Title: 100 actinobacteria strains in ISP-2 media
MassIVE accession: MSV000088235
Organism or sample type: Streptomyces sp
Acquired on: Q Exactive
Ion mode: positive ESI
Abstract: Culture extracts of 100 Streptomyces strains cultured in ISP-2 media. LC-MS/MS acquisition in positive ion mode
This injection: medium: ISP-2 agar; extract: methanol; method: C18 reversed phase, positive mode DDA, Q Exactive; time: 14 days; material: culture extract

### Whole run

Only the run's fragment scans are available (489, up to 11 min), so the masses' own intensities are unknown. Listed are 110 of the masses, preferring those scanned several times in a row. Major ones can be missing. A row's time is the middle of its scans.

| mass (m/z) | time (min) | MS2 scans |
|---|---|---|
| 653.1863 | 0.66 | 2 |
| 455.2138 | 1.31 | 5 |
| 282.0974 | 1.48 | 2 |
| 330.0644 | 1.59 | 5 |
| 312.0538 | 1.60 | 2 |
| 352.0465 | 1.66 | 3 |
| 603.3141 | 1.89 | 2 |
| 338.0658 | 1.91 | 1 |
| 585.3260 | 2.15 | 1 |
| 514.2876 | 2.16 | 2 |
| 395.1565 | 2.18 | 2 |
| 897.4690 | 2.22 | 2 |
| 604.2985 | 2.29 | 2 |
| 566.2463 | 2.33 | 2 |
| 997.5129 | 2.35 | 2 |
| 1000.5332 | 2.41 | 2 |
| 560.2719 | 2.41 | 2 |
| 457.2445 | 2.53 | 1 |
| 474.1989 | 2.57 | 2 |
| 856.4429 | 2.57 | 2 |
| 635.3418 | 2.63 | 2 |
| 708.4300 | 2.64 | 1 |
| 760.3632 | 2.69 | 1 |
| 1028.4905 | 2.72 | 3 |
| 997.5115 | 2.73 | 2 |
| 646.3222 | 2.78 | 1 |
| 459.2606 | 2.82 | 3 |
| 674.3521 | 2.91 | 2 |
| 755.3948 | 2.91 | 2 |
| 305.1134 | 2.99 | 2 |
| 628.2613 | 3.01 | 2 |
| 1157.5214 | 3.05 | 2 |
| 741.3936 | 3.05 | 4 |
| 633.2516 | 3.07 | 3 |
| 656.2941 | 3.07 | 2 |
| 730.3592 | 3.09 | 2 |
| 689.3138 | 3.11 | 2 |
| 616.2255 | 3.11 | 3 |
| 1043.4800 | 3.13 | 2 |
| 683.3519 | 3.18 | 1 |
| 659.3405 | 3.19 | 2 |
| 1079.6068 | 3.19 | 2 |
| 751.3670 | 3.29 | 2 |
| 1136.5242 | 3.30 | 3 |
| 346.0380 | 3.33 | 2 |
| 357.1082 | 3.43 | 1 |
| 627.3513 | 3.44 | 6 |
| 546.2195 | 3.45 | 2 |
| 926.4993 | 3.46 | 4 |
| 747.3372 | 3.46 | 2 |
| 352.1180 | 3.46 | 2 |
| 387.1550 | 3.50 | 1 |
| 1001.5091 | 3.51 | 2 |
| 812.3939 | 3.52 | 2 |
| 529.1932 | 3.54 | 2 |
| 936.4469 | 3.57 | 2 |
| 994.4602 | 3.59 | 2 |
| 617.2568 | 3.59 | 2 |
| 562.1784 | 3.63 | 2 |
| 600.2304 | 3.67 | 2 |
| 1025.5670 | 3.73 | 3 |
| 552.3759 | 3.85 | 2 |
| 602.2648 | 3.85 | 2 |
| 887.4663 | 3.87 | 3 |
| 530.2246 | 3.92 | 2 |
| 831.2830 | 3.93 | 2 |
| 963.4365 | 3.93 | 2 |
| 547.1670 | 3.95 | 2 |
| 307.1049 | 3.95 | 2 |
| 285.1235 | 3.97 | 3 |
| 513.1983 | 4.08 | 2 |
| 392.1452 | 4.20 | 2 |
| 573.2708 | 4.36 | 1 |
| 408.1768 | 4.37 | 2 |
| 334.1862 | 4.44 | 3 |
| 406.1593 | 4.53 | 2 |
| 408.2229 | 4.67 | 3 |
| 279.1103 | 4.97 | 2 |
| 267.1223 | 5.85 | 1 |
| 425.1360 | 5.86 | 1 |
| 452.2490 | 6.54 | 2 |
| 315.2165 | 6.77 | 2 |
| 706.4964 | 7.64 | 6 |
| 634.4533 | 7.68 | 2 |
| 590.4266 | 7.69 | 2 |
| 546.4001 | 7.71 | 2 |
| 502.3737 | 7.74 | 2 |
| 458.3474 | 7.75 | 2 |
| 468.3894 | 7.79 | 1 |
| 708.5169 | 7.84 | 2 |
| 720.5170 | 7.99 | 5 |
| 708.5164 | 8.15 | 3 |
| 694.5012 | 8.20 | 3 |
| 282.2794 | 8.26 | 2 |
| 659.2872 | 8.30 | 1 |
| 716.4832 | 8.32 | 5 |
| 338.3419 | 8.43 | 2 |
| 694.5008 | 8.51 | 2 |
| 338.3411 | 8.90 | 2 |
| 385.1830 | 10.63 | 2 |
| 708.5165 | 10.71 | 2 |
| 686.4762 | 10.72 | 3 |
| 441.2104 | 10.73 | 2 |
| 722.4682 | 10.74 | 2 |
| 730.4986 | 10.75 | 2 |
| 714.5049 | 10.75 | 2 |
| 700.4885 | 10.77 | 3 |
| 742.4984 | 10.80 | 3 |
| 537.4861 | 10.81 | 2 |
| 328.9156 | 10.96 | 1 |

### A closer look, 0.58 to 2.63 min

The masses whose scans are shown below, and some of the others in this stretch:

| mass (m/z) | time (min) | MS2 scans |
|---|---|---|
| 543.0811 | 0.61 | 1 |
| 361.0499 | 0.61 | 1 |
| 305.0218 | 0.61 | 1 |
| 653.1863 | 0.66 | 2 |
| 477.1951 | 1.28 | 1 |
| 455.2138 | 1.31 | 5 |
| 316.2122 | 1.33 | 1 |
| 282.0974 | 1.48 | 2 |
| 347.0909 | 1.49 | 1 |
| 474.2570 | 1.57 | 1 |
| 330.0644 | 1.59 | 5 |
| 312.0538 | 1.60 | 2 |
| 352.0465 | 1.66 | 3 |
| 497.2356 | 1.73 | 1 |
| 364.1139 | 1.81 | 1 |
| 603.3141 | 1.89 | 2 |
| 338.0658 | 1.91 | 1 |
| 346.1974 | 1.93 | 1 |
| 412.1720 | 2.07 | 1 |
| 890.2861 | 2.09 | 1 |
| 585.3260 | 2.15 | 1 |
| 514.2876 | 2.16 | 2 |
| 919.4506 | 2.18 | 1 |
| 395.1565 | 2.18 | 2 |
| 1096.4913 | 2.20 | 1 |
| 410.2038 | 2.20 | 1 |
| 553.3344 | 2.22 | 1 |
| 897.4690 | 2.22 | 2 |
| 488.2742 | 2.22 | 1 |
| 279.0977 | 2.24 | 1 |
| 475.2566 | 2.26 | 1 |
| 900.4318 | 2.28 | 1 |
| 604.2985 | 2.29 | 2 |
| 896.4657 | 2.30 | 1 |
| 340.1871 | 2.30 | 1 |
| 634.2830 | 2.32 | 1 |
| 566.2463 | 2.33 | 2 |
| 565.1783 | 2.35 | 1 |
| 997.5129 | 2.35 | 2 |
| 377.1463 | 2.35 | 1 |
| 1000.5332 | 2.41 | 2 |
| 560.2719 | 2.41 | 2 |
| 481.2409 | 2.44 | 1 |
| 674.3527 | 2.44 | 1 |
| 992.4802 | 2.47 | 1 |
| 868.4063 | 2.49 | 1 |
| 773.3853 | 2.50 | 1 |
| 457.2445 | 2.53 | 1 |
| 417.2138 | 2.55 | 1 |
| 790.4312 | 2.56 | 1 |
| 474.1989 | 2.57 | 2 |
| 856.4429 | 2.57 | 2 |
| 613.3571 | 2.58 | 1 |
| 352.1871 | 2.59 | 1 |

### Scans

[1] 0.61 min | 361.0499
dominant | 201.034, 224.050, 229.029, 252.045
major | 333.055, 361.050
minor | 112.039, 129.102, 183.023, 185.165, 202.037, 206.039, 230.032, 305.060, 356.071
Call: Losses from the precursor: CO to 333.055. Low-mass fragments fit 129.102 C6H13N2O+, 112.039 C5H6NO2+. Ranked ion formulas (unconfirmed): C16H13N2O6S+ 0.33. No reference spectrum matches.

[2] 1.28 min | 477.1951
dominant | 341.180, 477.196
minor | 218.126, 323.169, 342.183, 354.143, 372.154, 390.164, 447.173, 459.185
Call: C20H30N4NaO8+; most likely C20H30N4O8 as [M+Na]+. No structure assigned. Likely class: Carboxylic acids and derivatives. Another ion of the same compound would help confirm this.
Fragment ions: 218.126 C10H17N3NaO+ | 341.180 C13H26N4NaO5+ loss of C7H4O3 | 354.143 C17H21N3NaO4+ loss of C3H9NO4 | 459.185 C20H28N4NaO7+ loss of H2O | 477.196 C20H30N4NaO8+ (precursor)

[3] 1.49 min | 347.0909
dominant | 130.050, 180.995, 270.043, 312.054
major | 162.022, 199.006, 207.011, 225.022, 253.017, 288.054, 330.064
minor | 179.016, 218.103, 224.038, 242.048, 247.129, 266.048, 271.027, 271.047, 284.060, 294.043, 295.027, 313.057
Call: C13H19N2O7S+; most likely C13H15NO7S as [M+NH4]+. No structure assigned.
Fragment ions: 130.050 C5H8NO3+ | 162.022 C5H8NO3S+ loss of C8H11NO4 | 179.016 C9H7O2S+ loss of C4H12N2O5 | 180.995 C8H5O3S+ loss of C5H14N2O4 | 199.006 C8H7O4S+ loss of C5H12N2O3 | 207.011 C10H7O3S+ | 218.103 C9H16NO5+ loss of C4H3NO2S | 224.038 C10H10NO3S+ loss of C3H9NO4 | 225.022 C10H9O4S+ loss of C3H10N2O3 | 242.048 C10H12NO4S+ loss of C3H7NO3 | 247.129 C10H19N2O5+ loss of C3O2S | 253.017 C11H9O5S+ | 266.048 C12H12NO4S+ | 270.043 C11H12NO5S+ loss of C2H7NO2 | 271.027 C11H11O6S+ loss of C2H8N2O | 284.060 C12H14NO5S+ loss of CH5NO2 | 288.054 C11H14NO6S+ loss of C2H5NO | 294.043 C13H12NO5S+ loss of 2 H2O + NH3 | 312.054 C13H14NO6S+ loss of H2O + NH3 | 330.064 C13H16NO7S+ loss of NH3
Ranked candidates for C13H15NO7S [M+NH4]+: CC(=O)NC(CSc1c(CC(=O)O)ccc(O)c1O)C(=O)O (in silico): 7% | CC(=O)NC(CSc1cc(CC(=O)O)cc(O)c1O)C(=O)O (in silico): 6% | something else: 87%

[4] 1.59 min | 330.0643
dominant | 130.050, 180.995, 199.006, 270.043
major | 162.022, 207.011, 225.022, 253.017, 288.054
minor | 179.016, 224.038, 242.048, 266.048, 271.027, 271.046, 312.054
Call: C13H16NO7S+; most likely C13H15NO7S as [M+H]+. No structure assigned. Likely class: Carboxylic acids and derivatives.
Fragment ions: 130.050 C5H8NO3+ | 162.022 C5H8NO3S+ loss of C8H8O4 | 179.016 C9H7O2S+ loss of C4H9NO5 | 180.995 C8H5O3S+ loss of C5H11NO4 | 199.006 C8H7O4S+ loss of C5H9NO3 | 207.011 C10H7O3S+ loss of C3H9NO4 | 224.038 C10H10NO3S+ loss of C3H6O4 | 225.022 C10H9O4S+ loss of C3H7NO3 | 242.048 C10H12NO4S+ loss of C3H4O3 | 253.017 C11H9O5S+ loss of C2H7NO2 | 266.048 C12H12NO4S+ loss of CH2O2 + H2O | 270.043 C11H12NO5S+ loss of C2H4O2 | 271.027 C11H11O6S+ loss of C2H5NO | 288.054 C11H14NO6S+ loss of C2H2O | 312.054 C13H14NO6S+ loss of H2O

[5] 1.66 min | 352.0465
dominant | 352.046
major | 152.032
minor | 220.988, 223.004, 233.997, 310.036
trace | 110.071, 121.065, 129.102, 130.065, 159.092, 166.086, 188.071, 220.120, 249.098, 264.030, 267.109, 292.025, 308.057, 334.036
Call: Appears at about the same time as scan 4, and the two masses fit one molecule, C13H15NO7S, as [M+H]+ there and [M+Na]+ here. The ion is then C13H15NNaO7S+.
Fragment ions: 121.065 C8H9O+ | 130.065 C9H8N+ | 152.032 C5H7NNaO3+ | 166.086 C9H12NO2+ loss of C4H3NaO5S | 220.988 C8H6NaO4S+ loss of C5H9NO3 | 223.004 C8H8NaO4S+ loss of C5H7NO3 | 264.030 C10H11NNaO4S+ loss of C3H4O3 | 292.025 C11H11NNaO5S+ loss of C2H4O2 | 308.057 C12H15NNaO5S+ loss of CO2 | 310.036 C11H13NNaO6S+ loss of C2H2O | 334.036 C13H13NNaO6S+ loss of H2O | 352.046 C13H15NNaO7S+ (precursor)

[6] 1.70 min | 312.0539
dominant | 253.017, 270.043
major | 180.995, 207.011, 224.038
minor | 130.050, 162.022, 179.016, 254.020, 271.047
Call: Appears at about the same time as scan 4, and together they fit one molecule, C13H15NO7S, as [M+H]+ there and [M+H-H2O]+ here. The ion is then C13H14NO6S+.
Fragment ions: 130.050 C5H8NO3+ loss of C8H6O3S | 162.022 C5H8NO3S+ loss of C8H6O3 | 179.016 C9H7O2S+ loss of C4H7NO4 | 180.995 C8H5O3S+ loss of C5H9NO3 | 207.011 C10H7O3S+ loss of C3H7NO3 | 224.038 C10H10NO3S+ loss of C3H4O3 | 253.017 C11H9O5S+ loss of C2H5NO | 270.043 C11H12NO5S+ loss of C2H2O

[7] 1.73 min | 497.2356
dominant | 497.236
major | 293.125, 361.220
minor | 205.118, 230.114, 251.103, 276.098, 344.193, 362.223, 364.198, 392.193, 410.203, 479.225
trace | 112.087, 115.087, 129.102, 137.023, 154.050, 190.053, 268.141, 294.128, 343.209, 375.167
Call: Losses from the precursor: H2O to 479.225. Low-mass fragments fit 115.087 C5H11N2O+. Ranked ion formulas (unconfirmed): C21H33N6O8+ 0.15. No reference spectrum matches.

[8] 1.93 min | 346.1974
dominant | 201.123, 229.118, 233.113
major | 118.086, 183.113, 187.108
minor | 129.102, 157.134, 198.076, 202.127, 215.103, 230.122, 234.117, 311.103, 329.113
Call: C15H28N3O6+; most likely C15H27N3O6 as [M+H]+. No structure assigned.
Fragment ions: 118.086 C5H12NO2+ | 129.102 C6H13N2O+ | 157.134 C8H17N2O+ loss of C7H11NO5 | 183.113 C9H15N2O2+ loss of C6H13NO4 | 187.108 C8H15N2O3+ loss of C7H13NO3 | 198.076 C9H12NO4+ loss of C6H16N2O2 | 201.123 C9H17N2O3+ loss of C6H11NO3 | 215.103 C9H15N2O4+ loss of C6H13NO2 | 229.118 C10H17N2O4+ loss of C5H11NO2 | 233.113 C9H17N2O5+ loss of C6H11NO

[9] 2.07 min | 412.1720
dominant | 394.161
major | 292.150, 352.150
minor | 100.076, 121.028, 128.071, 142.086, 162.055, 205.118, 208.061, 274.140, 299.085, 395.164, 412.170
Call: C18H26N3O8+; most likely C18H25N3O8 as [M+H]+. No structure assigned. Likely class: Carboxylic acids and derivatives.
Fragment ions: 100.076 C5H10NO+ | 121.028 C7H5O2+ | 128.071 C6H10NO2+ | 142.086 C7H12NO2+ | 162.055 C9H8NO2+ | 205.118 C8H17N2O4+ | 208.061 C10H10NO4+ | 274.140 C11H20N3O5+ loss of C7H6O3 | 292.150 C11H22N3O6+ loss of C7H4O2 | 352.150 C16H22N3O6+ loss of C2H4O2 | 394.161 C18H24N3O7+ loss of H2O | 412.170 C18H26N3O8+ (precursor)
Ranked candidates for C18H25N3O8 [M+H]+: CC(=O)N(O)CCCCC(NC(=O)C(CO)NC(=O)c1ccccc1O)C(=O)O (in silico): 12% | something else: 88%

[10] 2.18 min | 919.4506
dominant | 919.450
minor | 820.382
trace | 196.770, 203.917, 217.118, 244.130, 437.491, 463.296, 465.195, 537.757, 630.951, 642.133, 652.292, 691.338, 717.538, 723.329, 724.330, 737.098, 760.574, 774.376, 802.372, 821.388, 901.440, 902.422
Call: Losses from the precursor: NH3 to 902.422, H2O to 901.440. Formula: undetermined. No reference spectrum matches.

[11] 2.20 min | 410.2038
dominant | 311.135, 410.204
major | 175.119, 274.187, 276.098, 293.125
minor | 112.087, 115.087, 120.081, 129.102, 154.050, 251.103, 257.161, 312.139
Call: Formula: undetermined. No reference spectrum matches.

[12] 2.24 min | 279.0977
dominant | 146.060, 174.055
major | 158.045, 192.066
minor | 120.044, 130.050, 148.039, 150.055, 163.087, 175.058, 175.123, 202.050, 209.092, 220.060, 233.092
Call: C13H15N2O5+; most likely C13H14N2O5 as [M+H]+. No structure assigned. Likely class: Organooxygen compounds.
Fragment ions: 120.044 C7H6NO+ loss of C6H9NO4 | 130.050 C5H8NO3+ loss of C8H7NO2 | 146.060 C9H8NO+ loss of C4H7NO4 | 148.039 C8H6NO2+ loss of C5H9NO3 | 150.055 C8H8NO2+ loss of C5H7NO3 | 158.045 C6H8NO4+ loss of C7H7NO | 163.087 C9H11N2O+ loss of C4H4O4 | 174.055 C10H8NO2+ loss of C3H7NO3 | 192.066 C10H10NO3+ loss of C3H5NO2 | 202.050 C11H8NO3+ loss of C2H7NO2 | 209.092 C10H13N2O3+ loss of C3H2O2 | 220.060 C11H10NO4+ loss of C2H5NO | 233.092 C12H13N2O3+ loss of CH2O2
Ranked candidates for C13H14N2O5 [M+H]+: 2-acetamido-4-(2-formamidophenyl)-4-oxobutanoic acid, CC(=O)NC(CC(=O)c1ccccc1NC=O)C(=O)O (in silico): 15% | CC(=O)C(=O)NC(CC(=O)c1ccccc1N)C(=O)O: 5% | something else: 80%

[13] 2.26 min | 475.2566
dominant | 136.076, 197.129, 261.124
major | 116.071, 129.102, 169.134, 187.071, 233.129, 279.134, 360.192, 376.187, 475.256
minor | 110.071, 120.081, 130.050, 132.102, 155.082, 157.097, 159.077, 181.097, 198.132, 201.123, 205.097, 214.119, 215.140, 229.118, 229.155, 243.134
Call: C24H35N4O6+; most likely C24H34N4O6 as [M+H]+. No structure assigned. Likely class: Polypeptides.
Fragment ions: 110.071 C5H8N3+ | 116.071 C5H10NO2+ | 120.081 C8H10N+ | 129.102 C6H13N2O+ | 130.050 C5H8NO3+ | 132.102 C6H14NO2+ | 136.076 C8H10NO+ | 155.082 C7H11N2O2+ | 157.097 C7H13N2O2+ | 159.077 C6H11N2O3+ | 169.134 C9H17N2O+ | 181.097 C9H13N2O2+ | 187.071 C7H11N2O4+ | 197.129 C10H17N2O2+ | 201.123 C9H17N2O3+ | 205.097 C11H13N2O2+ | 214.119 C9H16N3O3+ | 215.140 C10H19N2O3+ | 229.118 C10H17N2O4+ | 229.155 C11H21N2O3+ | 233.129 C13H17N2O2+ | 243.134 C11H19N2O4+ | 261.124 C14H17N2O3+ | 279.134 C14H19N2O4+ loss of C10H16N2O2 | 360.192 C19H26N3O4+ loss of C5H9NO2 | 376.187 C19H26N3O5+ loss of C5H9NO | 475.256 C24H35N4O6+ (precursor)
Ranked candidates for C24H34N4O6 [M+H]+: CC(C)C(N)C(=O)N1CCCC1C(=O)NC(Cc1ccc(O)cc1)C(=O)N1CCCC1C(=O)O (in silico): 23% | something else: 77%

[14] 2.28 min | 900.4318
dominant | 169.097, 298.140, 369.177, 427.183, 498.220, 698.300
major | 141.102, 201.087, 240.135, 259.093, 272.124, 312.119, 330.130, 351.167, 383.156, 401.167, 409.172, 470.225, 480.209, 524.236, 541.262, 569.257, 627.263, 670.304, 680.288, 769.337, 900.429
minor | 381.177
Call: Low-mass fragments fit 169.097 C8H13N2O2+, 141.102 C7H13N2O+. Formula: undetermined. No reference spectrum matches.

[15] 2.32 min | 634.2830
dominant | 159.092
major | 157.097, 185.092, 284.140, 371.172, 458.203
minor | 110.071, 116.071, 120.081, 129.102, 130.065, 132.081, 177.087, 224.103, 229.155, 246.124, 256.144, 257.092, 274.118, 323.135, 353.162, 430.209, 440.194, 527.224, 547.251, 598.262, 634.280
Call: Low-mass fragments fit 159.092 C10H11N2+, 130.065 C9H8N+, 120.081 C8H10N+. Commonly read as 159.092 (tryptophan immonium), though other structures fit. Formula: undetermined. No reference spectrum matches.

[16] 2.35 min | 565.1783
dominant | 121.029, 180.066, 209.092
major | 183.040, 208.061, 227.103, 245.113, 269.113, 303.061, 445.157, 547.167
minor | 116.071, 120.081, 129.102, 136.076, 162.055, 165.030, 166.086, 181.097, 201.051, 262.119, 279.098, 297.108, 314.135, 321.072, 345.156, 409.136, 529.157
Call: Losses from the precursor: H2O to 547.167, 2 H2O to 529.157. Low-mass fragments fit 136.076 C8H10NO+, 129.102 C6H13N2O+, 120.081 C8H10N+, 116.071 C5H10NO2+. Ranked ion formulas (unconfirmed): C27H30N2NaO10+ 0.14. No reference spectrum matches.

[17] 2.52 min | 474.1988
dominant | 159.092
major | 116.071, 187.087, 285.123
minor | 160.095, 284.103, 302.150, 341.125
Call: C22H28N5O7+; most likely C22H27N5O7 as [M+H]+. No structure assigned. Likely class: Carboxylic acids and derivatives.
Fragment ions: 116.071 C5H10NO2+ | 159.092 C10H11N2+ | 187.087 C11H11N2O+ | 284.103 C15H14N3O3+ loss of C7H14N2O4 | 285.123 C16H17N2O3+ loss of C6H11N3O4 | 302.150 C16H20N3O3+ loss of C6H8N2O4 | 341.125 C17H17N4O4+ loss of C5H11NO3
Ranked candidates for C22H27N5O7 [M+H]+: NCC(=O)NC(CC(=O)O)C(=O)NC(Cc1c[nH]c2ccccc12)C(=O)N1CCCC1C(=O)O (in silico): 22% | something else: 78%

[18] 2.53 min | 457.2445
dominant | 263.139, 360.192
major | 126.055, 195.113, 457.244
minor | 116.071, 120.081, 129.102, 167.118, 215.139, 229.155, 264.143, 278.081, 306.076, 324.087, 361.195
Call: C24H33N4O5+; most likely C24H32N4O5 as [M+H]+. No structure assigned. Likely class: Polypeptides.
Fragment ions: 116.071 C5H10NO2+ | 120.081 C8H10N+ | 126.055 C6H8NO2+ | 129.102 C6H13N2O+ | 167.118 C9H15N2O+ | 195.113 C10H15N2O2+ | 215.139 C10H19N2O3+ | 229.155 C11H21N2O3+ | 263.139 C14H19N2O3+ loss of C10H14N2O2 | 360.192 C19H26N3O4+ loss of C5H7NO | 457.244 C24H33N4O5+ (precursor)
Ranked candidates for C24H32N4O5 [M+H]+: O=C(O)C(Cc1ccccc1)NC(=O)C1CCCN1C(=O)C1CCCN1C(=O)C1CCCN1 (in silico): 21% | something else: 79%

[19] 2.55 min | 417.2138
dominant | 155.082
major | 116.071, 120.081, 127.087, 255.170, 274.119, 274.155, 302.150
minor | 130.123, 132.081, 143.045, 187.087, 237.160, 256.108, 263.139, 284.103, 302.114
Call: C21H29N4O5+; most likely C21H28N4O5 as [M+H]+. No structure assigned.
Fragment ions: 116.071 C5H10NO2+ | 120.081 C8H10N+ | 127.087 C6H11N2O+ | 130.123 C7H16NO+ | 132.081 C9H10N+ | 143.045 C5H7N2O3+ | 155.082 C7H11N2O2+ | 187.087 C11H11N2O+ | 237.160 C13H21N2O2+ loss of C8H8N2O3 | 255.170 C13H23N2O3+ loss of C8H6N2O2 | 256.108 C14H14N3O2+ loss of C7H15NO3 | 263.139 C14H19N2O3+ loss of C7H10N2O2 | 274.119 C14H16N3O3+ loss of C7H13NO2 | 274.155 C15H20N3O2+ loss of C6H9NO3 | 284.103 C15H14N3O3+ loss of C6H15NO2 | 302.114 C15H16N3O4+ loss of C6H13NO | 302.150 C16H20N3O3+ loss of C5H9NO2
Ranked candidates for C21H28N4O5 [M+H]+: NCC(=O)N1CCCC1C(=O)NC(Cc1ccccc1)C(=O)N1CCCC1C(=O)O (in silico): 16% | something else: 84%

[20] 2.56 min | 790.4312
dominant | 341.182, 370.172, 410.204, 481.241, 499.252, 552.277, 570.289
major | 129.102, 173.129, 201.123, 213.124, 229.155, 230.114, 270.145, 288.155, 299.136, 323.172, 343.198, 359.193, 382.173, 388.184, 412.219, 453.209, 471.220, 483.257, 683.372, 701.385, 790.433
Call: Low-mass fragments fit 129.102 C6H13N2O+. Formula: undetermined. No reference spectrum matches.

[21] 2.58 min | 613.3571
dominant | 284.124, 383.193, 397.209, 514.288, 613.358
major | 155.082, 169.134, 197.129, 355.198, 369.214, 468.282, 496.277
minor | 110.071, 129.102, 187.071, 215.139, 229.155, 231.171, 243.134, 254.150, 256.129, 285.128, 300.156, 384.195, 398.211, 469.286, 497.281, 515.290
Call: C28H49N6O9+; most likely C28H48N6O9 as [M+H]+. No structure assigned.
Fragment ions: 110.071 C5H8N3+ | 129.102 C6H13N2O+ | 155.082 C7H11N2O2+ | 169.134 C9H17N2O+ | 187.071 C7H11N2O4+ | 197.129 C10H17N2O2+ | 215.139 C10H19N2O3+ | 229.155 C11H21N2O3+ | 231.171 C11H23N2O3+ | 254.150 C12H20N3O3+ | 256.129 C11H18N3O4+ | 284.124 C12H18N3O5+ | 300.156 C13H22N3O5+ | 383.193 C17H27N4O6+ | 397.209 C18H29N4O6+ | 468.282 C22H38N5O6+ loss of C6H11NO3 | 496.277 C23H38N5O7+ loss of C5H11NO2 | 514.288 C23H40N5O8+ loss of C5H9NO | 613.358 C28H49N6O9+ (precursor)

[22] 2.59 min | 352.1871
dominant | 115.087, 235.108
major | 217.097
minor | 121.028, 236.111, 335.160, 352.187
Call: C17H26N3O5+; most likely C17H25N3O5 as [M+H]+. No structure assigned. Likely class: Carboxylic acids and derivatives.
Fragment ions: 115.087 C5H11N2O+ | 121.028 C7H5O2+ | 217.097 C12H13N2O2+ loss of C5H13NO3 | 235.108 C12H15N2O3+ loss of C5H11NO2 | 335.160 C17H23N2O5+ loss of NH3 | 352.187 C17H26N3O5+ (precursor)

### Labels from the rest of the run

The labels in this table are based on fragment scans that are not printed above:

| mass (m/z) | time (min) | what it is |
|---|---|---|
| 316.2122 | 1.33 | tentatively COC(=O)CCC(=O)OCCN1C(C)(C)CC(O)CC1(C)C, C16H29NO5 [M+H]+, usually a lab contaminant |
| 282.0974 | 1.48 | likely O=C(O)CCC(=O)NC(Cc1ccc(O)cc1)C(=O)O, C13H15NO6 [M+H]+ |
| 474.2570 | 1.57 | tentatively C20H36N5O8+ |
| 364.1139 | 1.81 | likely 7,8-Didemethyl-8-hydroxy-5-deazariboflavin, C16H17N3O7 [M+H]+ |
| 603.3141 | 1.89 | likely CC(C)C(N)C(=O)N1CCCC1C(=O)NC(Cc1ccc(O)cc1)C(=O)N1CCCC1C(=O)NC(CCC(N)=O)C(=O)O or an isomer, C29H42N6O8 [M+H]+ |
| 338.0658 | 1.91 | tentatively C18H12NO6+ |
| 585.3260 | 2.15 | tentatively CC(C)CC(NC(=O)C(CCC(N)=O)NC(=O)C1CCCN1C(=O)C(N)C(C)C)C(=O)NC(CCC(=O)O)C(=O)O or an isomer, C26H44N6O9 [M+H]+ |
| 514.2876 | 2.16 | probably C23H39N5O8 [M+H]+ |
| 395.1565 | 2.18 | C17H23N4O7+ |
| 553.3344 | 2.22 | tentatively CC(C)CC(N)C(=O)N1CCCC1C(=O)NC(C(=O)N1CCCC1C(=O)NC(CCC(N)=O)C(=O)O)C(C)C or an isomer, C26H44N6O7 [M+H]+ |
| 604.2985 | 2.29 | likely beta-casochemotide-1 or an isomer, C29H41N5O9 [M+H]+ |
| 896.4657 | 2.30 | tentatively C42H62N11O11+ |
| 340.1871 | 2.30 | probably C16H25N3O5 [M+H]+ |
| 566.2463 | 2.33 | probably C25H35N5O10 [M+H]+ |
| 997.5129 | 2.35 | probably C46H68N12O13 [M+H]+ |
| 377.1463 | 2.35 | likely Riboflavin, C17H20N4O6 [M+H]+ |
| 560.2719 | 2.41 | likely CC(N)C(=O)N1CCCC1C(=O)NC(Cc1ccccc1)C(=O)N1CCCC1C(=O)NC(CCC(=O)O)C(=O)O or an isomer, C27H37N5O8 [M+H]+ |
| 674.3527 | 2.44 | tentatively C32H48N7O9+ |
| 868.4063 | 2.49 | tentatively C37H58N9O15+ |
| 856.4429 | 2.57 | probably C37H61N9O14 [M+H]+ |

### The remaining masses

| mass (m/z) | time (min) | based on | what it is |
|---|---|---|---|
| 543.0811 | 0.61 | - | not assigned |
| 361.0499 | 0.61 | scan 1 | not assigned |
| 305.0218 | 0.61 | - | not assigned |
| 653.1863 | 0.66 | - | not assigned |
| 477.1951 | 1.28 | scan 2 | probably C20H30N4O8 [M+Na]+ |
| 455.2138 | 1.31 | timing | probably [M+H]+ of the molecule that gives 477.1951 (C20H30N4O8) |
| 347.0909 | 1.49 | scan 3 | probably C13H15NO7S [M+NH4]+ |
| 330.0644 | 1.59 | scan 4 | probably C13H15NO7S [M+H]+ |
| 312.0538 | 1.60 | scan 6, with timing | probably [M+H-H2O]+ of the molecule that gives 330.0644 (C13H15NO7S) |
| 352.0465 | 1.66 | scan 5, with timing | probably [M+Na]+ of the molecule that gives 330.0644 (C13H15NO7S) |
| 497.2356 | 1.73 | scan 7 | not assigned |
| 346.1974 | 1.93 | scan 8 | probably C15H27N3O6 [M+H]+ |
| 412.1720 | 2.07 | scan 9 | probably C18H25N3O8 [M+H]+ |
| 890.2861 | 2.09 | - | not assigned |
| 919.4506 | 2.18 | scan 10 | not assigned |
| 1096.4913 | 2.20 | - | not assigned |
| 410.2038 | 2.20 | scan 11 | not assigned |
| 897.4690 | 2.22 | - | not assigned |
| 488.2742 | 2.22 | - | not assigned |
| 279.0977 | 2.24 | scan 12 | probably C13H14N2O5 [M+H]+ |
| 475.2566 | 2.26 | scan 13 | probably C24H34N4O6 [M+H]+ |
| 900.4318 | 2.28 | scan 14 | not assigned |
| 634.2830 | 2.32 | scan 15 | not assigned |
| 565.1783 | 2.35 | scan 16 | not assigned |
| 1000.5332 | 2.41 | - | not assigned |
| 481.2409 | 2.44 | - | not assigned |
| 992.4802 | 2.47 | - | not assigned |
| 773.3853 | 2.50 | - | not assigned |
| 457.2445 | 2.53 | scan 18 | probably C24H32N4O5 [M+H]+ |
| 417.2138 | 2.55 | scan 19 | probably C21H28N4O5 [M+H]+ |
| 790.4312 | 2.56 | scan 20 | not assigned |
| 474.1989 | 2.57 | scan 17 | probably C22H27N5O7 [M+H]+ |
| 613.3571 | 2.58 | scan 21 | probably C28H48N6O9 [M+H]+ |
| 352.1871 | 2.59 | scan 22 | probably C17H25N3O5 [M+H]+ |

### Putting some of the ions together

- At 1.28 min, 2 masses probably come from one molecule, C20H30N4O8: 477.1951 [M+Na]+ and 455.2138 [M+H]+.
- At 1.59 min, 3 masses probably come from one molecule, C13H15NO7S: 330.0644 [M+H]+, 352.0465 [M+Na]+ and 312.0538 [M+H-H2O]+.